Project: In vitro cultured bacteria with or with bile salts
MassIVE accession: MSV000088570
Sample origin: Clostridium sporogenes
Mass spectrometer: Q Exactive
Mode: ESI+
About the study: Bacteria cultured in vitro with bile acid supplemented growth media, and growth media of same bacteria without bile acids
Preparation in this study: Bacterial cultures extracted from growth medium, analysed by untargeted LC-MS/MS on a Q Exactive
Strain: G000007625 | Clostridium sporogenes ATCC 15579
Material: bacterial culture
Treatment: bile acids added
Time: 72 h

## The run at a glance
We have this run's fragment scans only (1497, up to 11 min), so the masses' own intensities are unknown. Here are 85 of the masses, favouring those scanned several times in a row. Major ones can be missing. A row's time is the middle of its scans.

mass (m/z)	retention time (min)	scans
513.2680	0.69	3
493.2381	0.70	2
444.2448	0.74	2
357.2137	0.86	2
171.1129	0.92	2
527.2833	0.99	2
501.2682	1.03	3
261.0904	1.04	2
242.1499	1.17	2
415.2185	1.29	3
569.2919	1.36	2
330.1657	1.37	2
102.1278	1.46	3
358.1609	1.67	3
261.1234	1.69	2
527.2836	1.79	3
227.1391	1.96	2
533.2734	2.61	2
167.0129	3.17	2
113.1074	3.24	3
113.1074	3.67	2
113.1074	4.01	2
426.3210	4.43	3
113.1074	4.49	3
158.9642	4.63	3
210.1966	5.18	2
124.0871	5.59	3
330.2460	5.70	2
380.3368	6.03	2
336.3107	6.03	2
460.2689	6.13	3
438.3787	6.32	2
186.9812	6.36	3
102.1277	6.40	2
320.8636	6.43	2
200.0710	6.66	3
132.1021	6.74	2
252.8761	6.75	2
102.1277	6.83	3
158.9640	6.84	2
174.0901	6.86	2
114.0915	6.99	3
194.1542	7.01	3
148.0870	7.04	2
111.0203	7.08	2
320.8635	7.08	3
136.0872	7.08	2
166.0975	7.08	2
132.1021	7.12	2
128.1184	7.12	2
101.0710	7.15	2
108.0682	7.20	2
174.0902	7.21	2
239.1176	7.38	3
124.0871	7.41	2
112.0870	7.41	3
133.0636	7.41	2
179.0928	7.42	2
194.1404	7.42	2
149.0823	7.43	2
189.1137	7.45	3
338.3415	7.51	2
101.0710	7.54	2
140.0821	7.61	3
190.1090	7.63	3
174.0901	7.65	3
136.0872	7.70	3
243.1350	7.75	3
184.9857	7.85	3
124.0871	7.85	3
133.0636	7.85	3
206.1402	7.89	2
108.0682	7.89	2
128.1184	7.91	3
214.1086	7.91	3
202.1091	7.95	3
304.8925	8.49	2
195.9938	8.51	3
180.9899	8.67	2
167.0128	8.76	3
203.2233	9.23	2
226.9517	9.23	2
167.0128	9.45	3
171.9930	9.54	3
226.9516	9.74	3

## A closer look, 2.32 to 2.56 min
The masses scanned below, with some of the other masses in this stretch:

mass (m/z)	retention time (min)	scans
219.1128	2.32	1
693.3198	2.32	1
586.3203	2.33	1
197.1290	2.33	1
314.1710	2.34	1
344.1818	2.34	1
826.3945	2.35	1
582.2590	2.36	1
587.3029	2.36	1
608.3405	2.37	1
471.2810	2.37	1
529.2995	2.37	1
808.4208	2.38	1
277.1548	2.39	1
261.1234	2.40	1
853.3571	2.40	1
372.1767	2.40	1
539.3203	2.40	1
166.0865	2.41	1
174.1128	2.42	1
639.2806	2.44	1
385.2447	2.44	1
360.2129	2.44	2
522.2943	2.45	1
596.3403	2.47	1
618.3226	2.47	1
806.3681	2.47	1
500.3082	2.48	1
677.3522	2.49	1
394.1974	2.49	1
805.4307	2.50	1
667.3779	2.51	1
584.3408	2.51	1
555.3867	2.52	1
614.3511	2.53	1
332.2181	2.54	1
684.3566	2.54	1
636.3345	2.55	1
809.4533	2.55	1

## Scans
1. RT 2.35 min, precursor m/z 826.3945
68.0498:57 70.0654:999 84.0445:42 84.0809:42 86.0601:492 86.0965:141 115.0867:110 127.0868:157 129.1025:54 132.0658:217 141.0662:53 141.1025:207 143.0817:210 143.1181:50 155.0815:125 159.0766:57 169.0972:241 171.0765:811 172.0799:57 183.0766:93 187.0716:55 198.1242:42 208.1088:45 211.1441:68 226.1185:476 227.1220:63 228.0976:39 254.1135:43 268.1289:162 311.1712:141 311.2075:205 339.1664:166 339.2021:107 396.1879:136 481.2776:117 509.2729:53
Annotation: Ion formula probably C35H56N9O14+. Another ion of the same compound would help confirm this. (p = 0.60).
Peak assignments: 68.0498 C4H6N+; 70.0654 C4H8N+; 84.0445 C4H6NO+; 84.0809 C5H10N+; 86.0601 C4H8NO+; 86.0965 C5H12N+; 115.0867 C5H11N2O+; 127.0868 C6H11N2O+; 129.1025 C6H13N2O+; 132.0658 C5H10NO3+; 141.0662 C6H9N2O2+; 141.1025 C7H13N2O+; 143.0817 C6H11N2O2+; 143.1181 C7H15N2O+; 155.0815 C7H11N2O2+; 159.0766 C6H11N2O3+; 169.0972 C8H13N2O2+; 171.0765 C7H11N2O3+; 183.0766 C8H11N2O3+; 187.0716 C7H11N2O4+; 198.1242 C9H16N3O2+; 208.1088 C10H14N3O2+; 211.1441 C11H19N2O2+; 226.1185 C10H16N3O3+; 254.1135 C11H16N3O4+; 268.1289 C12H18N3O4+

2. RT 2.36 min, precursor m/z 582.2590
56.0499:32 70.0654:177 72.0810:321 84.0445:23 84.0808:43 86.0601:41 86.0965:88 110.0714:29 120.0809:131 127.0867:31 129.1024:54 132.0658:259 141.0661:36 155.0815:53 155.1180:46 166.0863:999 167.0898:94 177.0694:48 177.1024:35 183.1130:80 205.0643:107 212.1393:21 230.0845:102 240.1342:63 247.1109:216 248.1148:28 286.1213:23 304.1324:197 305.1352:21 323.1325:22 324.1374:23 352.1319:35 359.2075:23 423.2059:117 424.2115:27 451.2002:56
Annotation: Small ions: 132.0658 C5H10NO3+, 129.1024 C6H13N2O+, 120.0809 C8H10N+, 86.0965 C5H12N+, 72.0810 C4H10N+, 70.0654 C4H8N+. Formula: undetermined. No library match.

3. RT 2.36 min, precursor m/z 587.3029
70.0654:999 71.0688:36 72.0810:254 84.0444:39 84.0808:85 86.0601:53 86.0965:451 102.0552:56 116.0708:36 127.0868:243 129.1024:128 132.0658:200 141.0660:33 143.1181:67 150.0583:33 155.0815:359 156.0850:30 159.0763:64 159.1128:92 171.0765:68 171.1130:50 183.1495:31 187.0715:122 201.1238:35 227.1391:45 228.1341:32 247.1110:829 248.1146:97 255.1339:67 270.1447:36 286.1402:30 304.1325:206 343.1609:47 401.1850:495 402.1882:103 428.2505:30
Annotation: C25H43N6O10+; most likely C25H42N6O10 as [M+H]+. No structure assigned. A better scan would help confirm this. (p = 0.80).
Peak assignments: 70.0654 C4H8N+; 72.0810 C4H10N+; 84.0808 C5H10N+; 86.0601 C4H8NO+; 86.0965 C5H12N+; 102.0552 C4H8NO2+; 127.0868 C6H11N2O+; 129.1024 C6H13N2O+; 132.0658 C5H10NO3+; 143.1181 C7H15N2O+; 155.0815 C7H11N2O2+; 159.0763 C6H11N2O3+; 159.1128 C7H15N2O2+; 171.0765 C7H11N2O3+; 171.1130 C8H15N2O2+; 187.0715 C7H11N2O4+; 227.1391 C11H19N2O3+; 255.1339 C12H19N2O4+; 401.1850 C22H27NO6+•

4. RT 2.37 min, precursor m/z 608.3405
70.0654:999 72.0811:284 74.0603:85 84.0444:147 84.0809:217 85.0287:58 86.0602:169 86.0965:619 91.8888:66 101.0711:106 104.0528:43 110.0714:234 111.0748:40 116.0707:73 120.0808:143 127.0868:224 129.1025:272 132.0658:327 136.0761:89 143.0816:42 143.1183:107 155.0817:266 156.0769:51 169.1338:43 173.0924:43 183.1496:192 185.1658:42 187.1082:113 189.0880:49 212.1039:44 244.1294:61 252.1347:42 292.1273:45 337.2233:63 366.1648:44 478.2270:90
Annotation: Small ions: 156.0769 C6H10N3O2+, 155.0817 C7H11N2O2+, 143.1183 C7H15N2O+, 136.0761 C8H10NO+, 132.0658 C5H10NO3+, 129.1025 C6H13N2O+, 127.0868 C6H11N2O+, 120.0808 C8H10N+, 116.0707 C5H10NO2+, 110.0714 C5H8N3+, 101.0711 C4H9N2O+, 86.0965 C5H12N+, 86.0602 C4H8NO+, 85.0287 C4H5O2+, 84.0809 C5H10N+, 84.0444 C4H6NO+, 74.0603 C3H8NO+, 72.0811 C4H10N+, 70.0654 C4H8N+. Formula: undetermined. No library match.

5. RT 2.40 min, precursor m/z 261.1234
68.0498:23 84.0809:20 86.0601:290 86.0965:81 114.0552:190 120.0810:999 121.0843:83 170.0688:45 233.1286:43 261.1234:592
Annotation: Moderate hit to cyclo(Phe-4-Hyp), O=C1NC(Cc2ccccc2)C(=O)N2CC(O)CC12; C14H16N2O3 as [M+H]+. The formula is firmer than the structure. The spectrum does not separate it from cyclo(-L-Phe-D-6-Hyp) (O=C1C(Cc2ccccc2)NC(=O)C2(O)CCCN12). Class: Organic acids and derivatives > Carboxylic acids and derivatives.
Peak assignments: 114.0552 C5H8NO2+; 120.0810 C8H10N+; 233.1286 C13H17N2O2+ loss of CO; 261.1234 precursor

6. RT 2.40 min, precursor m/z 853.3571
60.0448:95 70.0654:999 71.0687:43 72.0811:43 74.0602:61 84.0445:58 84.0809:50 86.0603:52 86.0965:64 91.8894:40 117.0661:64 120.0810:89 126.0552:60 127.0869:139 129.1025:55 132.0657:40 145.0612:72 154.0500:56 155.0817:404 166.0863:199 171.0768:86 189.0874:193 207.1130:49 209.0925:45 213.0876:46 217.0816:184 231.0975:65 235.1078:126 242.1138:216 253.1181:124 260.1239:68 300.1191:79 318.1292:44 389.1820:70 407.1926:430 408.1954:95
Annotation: Ion formula probably C40H50N10NaO10+. Another ion of the same compound would help confirm this. (p = 0.57).
Peak assignments: 60.0448 C2H6NO+; 70.0654 C4H8N+; 72.0811 C4H10N+; 74.0602 C3H8NO+; 84.0445 C4H6NO+; 84.0809 C5H10N+; 86.0603 C4H8NO+; 86.0965 C5H12N+; 117.0661 C4H9N2O2+; 120.0810 C8H10N+; 126.0552 C6H8NO2+; 127.0869 C6H11N2O+; 129.1025 C6H13N2O+; 132.0657 C5H10NO3+; 145.0612 C5H9N2O3+; 154.0500 C7H8NO3+; 155.0817 C7H11N2O2+; 166.0863 C9H12NO2+; 171.0768 C7H11N2O3+; 189.0874 C7H13N2O4+; 207.1130 C11H15N2O2+; 209.0925 C10H13N2O3+; 235.1078 C12H15N2O3+

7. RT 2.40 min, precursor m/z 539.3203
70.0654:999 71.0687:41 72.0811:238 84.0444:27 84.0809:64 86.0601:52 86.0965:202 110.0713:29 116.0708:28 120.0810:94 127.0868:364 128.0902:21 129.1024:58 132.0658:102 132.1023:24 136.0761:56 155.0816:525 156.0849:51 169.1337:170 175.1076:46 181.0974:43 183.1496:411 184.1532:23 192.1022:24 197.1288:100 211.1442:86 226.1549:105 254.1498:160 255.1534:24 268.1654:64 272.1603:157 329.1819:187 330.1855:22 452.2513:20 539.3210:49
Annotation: C25H43N6O7+; most likely C25H42N6O7 as [M+H]+. No structure assigned. (p = 0.97). Class: Polypeptides.
Peak assignments: 70.0654 C4H8N+; 72.0811 C4H10N+; 84.0809 C5H10N+; 86.0601 C4H8NO+; 86.0965 C5H12N+; 120.0810 C8H10N+; 127.0868 C6H11N2O+; 129.1024 C6H13N2O+; 132.0658 C5H10NO3+; 136.0761 C8H10NO+; 155.0816 C7H11N2O2+; 169.1337 C9H17N2O+; 175.1076 C7H15N2O3+; 181.0974 C9H13N2O2+; 183.1496 C10H19N2O+; 197.1288 C10H17N2O2+; 211.1442 C11H19N2O2+; 226.1549 C11H20N3O2+; 254.1498 C12H20N3O3+; 268.1654 C13H22N3O3+; 272.1603 C12H22N3O4+; 329.1819 C14H25N4O5+; 539.3210 precursor

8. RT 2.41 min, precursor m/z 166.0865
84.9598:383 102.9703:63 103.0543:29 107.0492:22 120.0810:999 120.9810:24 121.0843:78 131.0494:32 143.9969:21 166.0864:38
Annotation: [M+H]+ of C9H11NO2; best candidate, uncertain: Phenylalanine, NC(Cc1ccccc1)C(=O)O. (p = 0.50).
Peak assignments: 120.0810 C8H10N+ loss of CH2O2; 166.0864 precursor
Ranked candidates for C9H11NO2 [M+H]+: Phenylalanine, NC(Cc1ccccc1)C(=O)O 50%; not listed 50%

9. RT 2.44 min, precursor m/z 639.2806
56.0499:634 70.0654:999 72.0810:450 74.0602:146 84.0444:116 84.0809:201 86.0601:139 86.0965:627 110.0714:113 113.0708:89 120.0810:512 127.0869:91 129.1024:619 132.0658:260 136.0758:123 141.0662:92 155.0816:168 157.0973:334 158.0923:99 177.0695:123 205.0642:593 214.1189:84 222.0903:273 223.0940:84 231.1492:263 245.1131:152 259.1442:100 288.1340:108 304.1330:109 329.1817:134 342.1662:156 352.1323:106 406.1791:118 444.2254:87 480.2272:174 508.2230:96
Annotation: Small ions: 158.0923 C6H12N3O2+, 157.0973 C7H13N2O2+, 155.0816 C7H11N2O2+, 141.0662 C6H9N2O2+, 136.0758 C8H10NO+, 132.0658 C5H10NO3+, 129.1024 C6H13N2O+, 127.0869 C6H11N2O+, 120.0810 C8H10N+, 113.0708 C5H9N2O+, 110.0714 C5H8N3+, 86.0965 C5H12N+, 86.0601 C4H8NO+, 84.0809 C5H10N+, 84.0444 C4H6NO+, 74.0602 C3H8NO+, 72.0810 C4H10N+, 70.0654 C4H8N+, 56.0499 C3H6N+. Formula: undetermined. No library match.

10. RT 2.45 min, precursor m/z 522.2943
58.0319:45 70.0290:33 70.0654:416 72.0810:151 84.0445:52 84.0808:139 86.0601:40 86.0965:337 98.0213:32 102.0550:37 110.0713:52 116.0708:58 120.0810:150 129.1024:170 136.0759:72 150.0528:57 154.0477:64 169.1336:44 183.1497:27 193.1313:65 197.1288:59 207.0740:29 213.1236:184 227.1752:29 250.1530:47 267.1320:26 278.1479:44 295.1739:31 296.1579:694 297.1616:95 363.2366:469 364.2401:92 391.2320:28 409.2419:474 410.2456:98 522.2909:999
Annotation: Small ions: 136.0759 C8H10NO+, 129.1024 C6H13N2O+, 120.0810 C8H10N+, 116.0708 C5H10NO2+, 110.0713 C5H8N3+, 102.0550 C4H8NO2+, 86.0965 C5H12N+, 86.0601 C4H8NO+, 84.0808 C5H10N+, 84.0445 C4H6NO+, 72.0810 C4H10N+, 70.0654 C4H8N+. Ranked ion formulas (unconfirmed): C23H45N3O8P+ 0.20. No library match.

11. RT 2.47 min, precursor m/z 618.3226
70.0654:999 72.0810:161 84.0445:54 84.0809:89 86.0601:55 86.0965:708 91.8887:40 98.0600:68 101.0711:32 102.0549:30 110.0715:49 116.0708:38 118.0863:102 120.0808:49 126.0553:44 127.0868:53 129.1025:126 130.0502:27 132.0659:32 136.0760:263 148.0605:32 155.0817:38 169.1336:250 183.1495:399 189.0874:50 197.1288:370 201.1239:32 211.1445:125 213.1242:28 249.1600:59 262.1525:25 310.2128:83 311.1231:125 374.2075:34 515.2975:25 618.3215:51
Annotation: C27H45N7NaO8+; most likely C27H45N7O8 as [M+Na]+. No structure assigned. (p = 0.86). Class: Polypeptides. Another ion of the same compound would help confirm this.
Peak assignments: 70.0654 C4H8N+; 72.0810 C4H10N+; 84.0445 C4H6NO+; 84.0809 C5H10N+; 86.0601 C4H8NO+; 86.0965 C5H12N+; 98.0600 C5H8NO+; 110.0715 C5H8N3+; 118.0863 C5H12NO2+; 120.0808 C8H10N+; 126.0553 C6H8NO2+; 127.0868 C6H11N2O+; 129.1025 C6H13N2O+; 136.0760 C8H10NO+; 169.1336 C9H17N2O+; 183.1495 C10H19N2O+; 189.0874 C7H13N2O4+; 197.1288 C10H17N2O2+; 211.1445 C11H19N2O2+; 249.1600 C14H21N2O2+; 310.2128 C16H28N3O3+; 618.3215 precursor

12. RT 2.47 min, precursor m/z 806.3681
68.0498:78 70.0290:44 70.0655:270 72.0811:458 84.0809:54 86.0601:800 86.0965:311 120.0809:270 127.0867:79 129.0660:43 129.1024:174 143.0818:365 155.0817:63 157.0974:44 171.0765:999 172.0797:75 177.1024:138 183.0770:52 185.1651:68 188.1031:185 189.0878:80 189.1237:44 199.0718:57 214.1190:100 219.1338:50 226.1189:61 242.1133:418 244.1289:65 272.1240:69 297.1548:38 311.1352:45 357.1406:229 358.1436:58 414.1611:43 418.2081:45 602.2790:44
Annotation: Small ions: 171.0765 C7H11N2O3+, 155.0817 C7H11N2O2+, 143.0818 C6H11N2O2+, 129.1024 C6H13N2O+, 127.0867 C6H11N2O+, 120.0809 C8H10N+, 86.0965 C5H12N+, 86.0601 C4H8NO+, 84.0809 C5H10N+, 72.0811 C4H10N+, 70.0655 C4H8N+, 68.0498 C4H6N+. Formula: undetermined. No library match.

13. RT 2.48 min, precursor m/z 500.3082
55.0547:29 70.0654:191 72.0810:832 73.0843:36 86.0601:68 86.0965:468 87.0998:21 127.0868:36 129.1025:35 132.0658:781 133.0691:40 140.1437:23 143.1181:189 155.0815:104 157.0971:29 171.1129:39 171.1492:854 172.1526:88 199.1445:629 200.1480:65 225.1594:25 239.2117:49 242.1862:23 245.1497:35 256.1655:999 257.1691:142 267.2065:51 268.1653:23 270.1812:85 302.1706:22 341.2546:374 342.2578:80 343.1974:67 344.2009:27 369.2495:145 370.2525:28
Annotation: C23H42N5O7+; most likely C23H41N5O7 as [M+H]+. No structure assigned. (p = 0.99).
Peak assignments: 70.0654 C4H8N+; 72.0810 C4H10N+; 86.0601 C4H8NO+; 86.0965 C5H12N+; 132.0658 C5H10NO3+; 143.1181 C7H15N2O+; 155.0815 C7H11N2O2+; 171.1492 C9H19N2O+; 199.1445 C10H19N2O2+; 239.2117 C14H27N2O+; 256.1655 C12H22N3O3+; 267.2065 C15H27N2O2+; 270.1812 C13H24N3O3+; 341.2546 C17H33N4O3+; 343.1974 C15H27N4O5+; 369.2495 C18H33N4O4+

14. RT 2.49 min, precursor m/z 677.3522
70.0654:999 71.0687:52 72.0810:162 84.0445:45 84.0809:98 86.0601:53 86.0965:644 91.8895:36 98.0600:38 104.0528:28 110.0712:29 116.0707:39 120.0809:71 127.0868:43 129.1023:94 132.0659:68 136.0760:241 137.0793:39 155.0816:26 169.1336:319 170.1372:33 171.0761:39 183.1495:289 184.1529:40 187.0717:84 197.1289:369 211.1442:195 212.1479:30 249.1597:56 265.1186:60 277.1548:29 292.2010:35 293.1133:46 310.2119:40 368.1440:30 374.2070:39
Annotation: Small ions: 136.0760 C8H10NO+, 132.0659 C5H10NO3+, 129.1023 C6H13N2O+, 120.0809 C8H10N+, 86.0965 C5H12N+, 86.0601 C4H8NO+, 84.0809 C5H10N+, 72.0810 C4H10N+, 70.0654 C4H8N+. Formula: undetermined. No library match.

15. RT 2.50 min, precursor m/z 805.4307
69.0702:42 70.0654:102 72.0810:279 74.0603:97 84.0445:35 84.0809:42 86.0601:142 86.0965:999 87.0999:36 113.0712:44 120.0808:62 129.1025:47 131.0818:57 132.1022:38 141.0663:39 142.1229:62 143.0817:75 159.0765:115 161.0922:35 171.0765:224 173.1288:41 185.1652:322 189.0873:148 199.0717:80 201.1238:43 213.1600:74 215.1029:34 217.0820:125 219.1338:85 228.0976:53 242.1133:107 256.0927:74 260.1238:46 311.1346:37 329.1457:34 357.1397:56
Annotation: Ion formula probably C34H61N8O14+. Another ion of the same compound would help confirm this. (p = 0.68).
Peak assignments: 69.0702 C5H9+; 70.0654 C4H8N+; 72.0810 C4H10N+; 74.0603 C3H8NO+; 84.0809 C5H10N+; 86.0601 C4H8NO+; 86.0965 C5H12N+; 113.0712 C5H9N2O+; 120.0808 C8H10N+; 129.1025 C6H13N2O+; 131.0818 C5H11N2O2+; 142.1229 C8H16NO+; 143.0817 C6H11N2O2+; 159.0765 C6H11N2O3+; 171.0765 C7H11N2O3+; 173.1288 C8H17N2O2+; 185.1652 C10H21N2O+; 189.0873 C7H13N2O4+; 199.0717 C8H11N2O4+; 201.1238 C9H17N2O3+; 213.1600 C11H21N2O2+; 217.0820 C8H13N2O5+; 219.1338 C9H19N2O4+; 228.0976 C9H14N3O4+; 242.1133 C10H16N3O4+; 256.0927 C10H14N3O5+; 260.1238 C10H18N3O5+

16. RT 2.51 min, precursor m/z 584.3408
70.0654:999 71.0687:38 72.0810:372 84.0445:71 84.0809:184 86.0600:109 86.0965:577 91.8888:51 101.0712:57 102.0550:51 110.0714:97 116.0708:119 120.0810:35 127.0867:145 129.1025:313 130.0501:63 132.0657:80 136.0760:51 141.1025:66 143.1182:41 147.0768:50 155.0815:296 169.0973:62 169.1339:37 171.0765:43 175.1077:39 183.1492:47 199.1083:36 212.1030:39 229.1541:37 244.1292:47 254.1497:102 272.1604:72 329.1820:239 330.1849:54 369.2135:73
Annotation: Ion formula probably C26H46N7O8+. (p = 0.55).
Peak assignments: 70.0654 C4H8N+; 72.0810 C4H10N+; 84.0445 C4H6NO+; 84.0809 C5H10N+; 86.0600 C4H8NO+; 86.0965 C5H12N+; 101.0712 C4H9N2O+; 102.0550 C4H8NO2+; 110.0714 C5H8N3+; 116.0708 C5H10NO2+; 127.0867 C6H11N2O+; 129.1025 C6H13N2O+; 130.0501 C5H8NO3+; 132.0657 C5H10NO3+; 136.0760 C8H10NO+; 141.1025 C7H13N2O+; 143.1182 C7H15N2O+; 147.0768 C5H11N2O3+; 155.0815 C7H11N2O2+; 169.0973 C8H13N2O2+; 171.0765 C7H11N2O3+; 183.1492 C10H19N2O+; 244.1292 C10H18N3O4+; 254.1497 C12H20N3O3+; 272.1604 C12H22N3O4+; 329.1820 C14H25N4O5+; 369.2135 C17H29N4O5+

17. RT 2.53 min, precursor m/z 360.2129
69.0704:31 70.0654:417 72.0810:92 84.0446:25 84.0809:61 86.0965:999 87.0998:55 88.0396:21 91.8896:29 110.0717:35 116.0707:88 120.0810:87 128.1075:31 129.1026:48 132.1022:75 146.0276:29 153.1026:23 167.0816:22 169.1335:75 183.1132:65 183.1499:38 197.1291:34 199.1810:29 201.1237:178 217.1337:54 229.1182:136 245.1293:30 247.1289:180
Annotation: C16H30N3O6+; most likely C16H29N3O6 as [M+H]+. No structure assigned. (p = 0.97).
Peak assignments: 70.0654 C4H8N+; 72.0810 C4H10N+; 84.0809 C5H10N+; 86.0965 C5H12N+; 116.0707 C5H10NO2+; 120.0810 C8H10N+; 129.1026 C6H13N2O+; 132.1022 C6H14NO2+; 169.1335 C9H17N2O+; 183.1132 C9H15N2O2+; 201.1237 C9H17N2O3+; 217.1337 C13H17N2O+; 229.1182 C10H17N2O4+; 247.1289 C10H19N2O5+
Ranked candidates for C16H29N3O6 [M+H]+: Ile-Asp-Ile, CCC(C)C(N)C(=O)NC(CC(=O)O)C(=O)NC(C(=O)O)C(C)CC 13%; Leu-Asp-Ile, CCC(C)C(NC(=O)C(CC(=O)O)NC(=O)C(N)CC(C)C)C(=O)O 8%; Ile-Asp-Leu, CCC(C)C(N)C(=O)NC(CC(=O)O)C(=O)NC(CC(C)C)C(=O)O 6%; Leu-Asp-Leu, CC(C)CC(N)C(=O)NC(CC(=O)O)C(=O)NC(CC(C)C)C(=O)O 6%; not listed 67%

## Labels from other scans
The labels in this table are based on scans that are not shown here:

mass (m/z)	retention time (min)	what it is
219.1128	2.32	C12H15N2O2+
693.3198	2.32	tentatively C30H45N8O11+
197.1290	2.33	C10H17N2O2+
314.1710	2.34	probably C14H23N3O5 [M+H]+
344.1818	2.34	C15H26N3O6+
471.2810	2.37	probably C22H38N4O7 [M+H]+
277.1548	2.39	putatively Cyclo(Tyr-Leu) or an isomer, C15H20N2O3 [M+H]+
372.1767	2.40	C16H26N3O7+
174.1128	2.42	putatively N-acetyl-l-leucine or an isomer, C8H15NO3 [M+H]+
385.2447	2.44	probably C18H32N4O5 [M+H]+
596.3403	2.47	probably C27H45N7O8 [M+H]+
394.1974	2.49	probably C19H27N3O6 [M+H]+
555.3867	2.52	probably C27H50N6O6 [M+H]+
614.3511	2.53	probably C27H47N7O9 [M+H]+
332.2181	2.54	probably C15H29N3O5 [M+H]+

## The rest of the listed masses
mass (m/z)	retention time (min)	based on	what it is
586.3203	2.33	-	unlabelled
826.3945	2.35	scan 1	tentatively C35H56N9O14+
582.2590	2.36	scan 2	unlabelled
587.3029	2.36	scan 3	probably C25H42N6O10 [M+H]+
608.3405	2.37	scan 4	unlabelled
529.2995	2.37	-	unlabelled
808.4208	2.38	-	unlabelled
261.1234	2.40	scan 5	tentatively cyclo(Phe-4-Hyp) or an isomer, C14H16N2O3 [M+H]+
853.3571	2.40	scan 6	tentatively C40H50N10NaO10+
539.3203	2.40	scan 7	probably C25H42N6O7 [M+H]+
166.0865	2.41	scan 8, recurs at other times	tentatively Phenylalanine, C9H11NO2 [M+H]+ (perhaps background, or a peak's tail)
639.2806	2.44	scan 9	unlabelled
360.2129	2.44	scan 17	probably C16H29N3O6 [M+H]+
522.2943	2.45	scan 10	unlabelled
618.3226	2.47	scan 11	probably C27H45N7O8 [M+Na]+
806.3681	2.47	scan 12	unlabelled
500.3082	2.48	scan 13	probably C23H41N5O7 [M+H]+
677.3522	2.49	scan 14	unlabelled
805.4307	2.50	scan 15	tentatively C34H61N8O14+
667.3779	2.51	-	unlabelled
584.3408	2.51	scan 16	tentatively C26H46N7O8+
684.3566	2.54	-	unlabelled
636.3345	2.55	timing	probably [M+Na]+ of the molecule that gives 614.3511 (C27H47N7O9)
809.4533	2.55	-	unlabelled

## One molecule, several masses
- At 2.53 min, 2 masses probably come from one molecule, C27H47N7O9: 614.3511 [M+H]+ and 636.3345 [M+Na]+.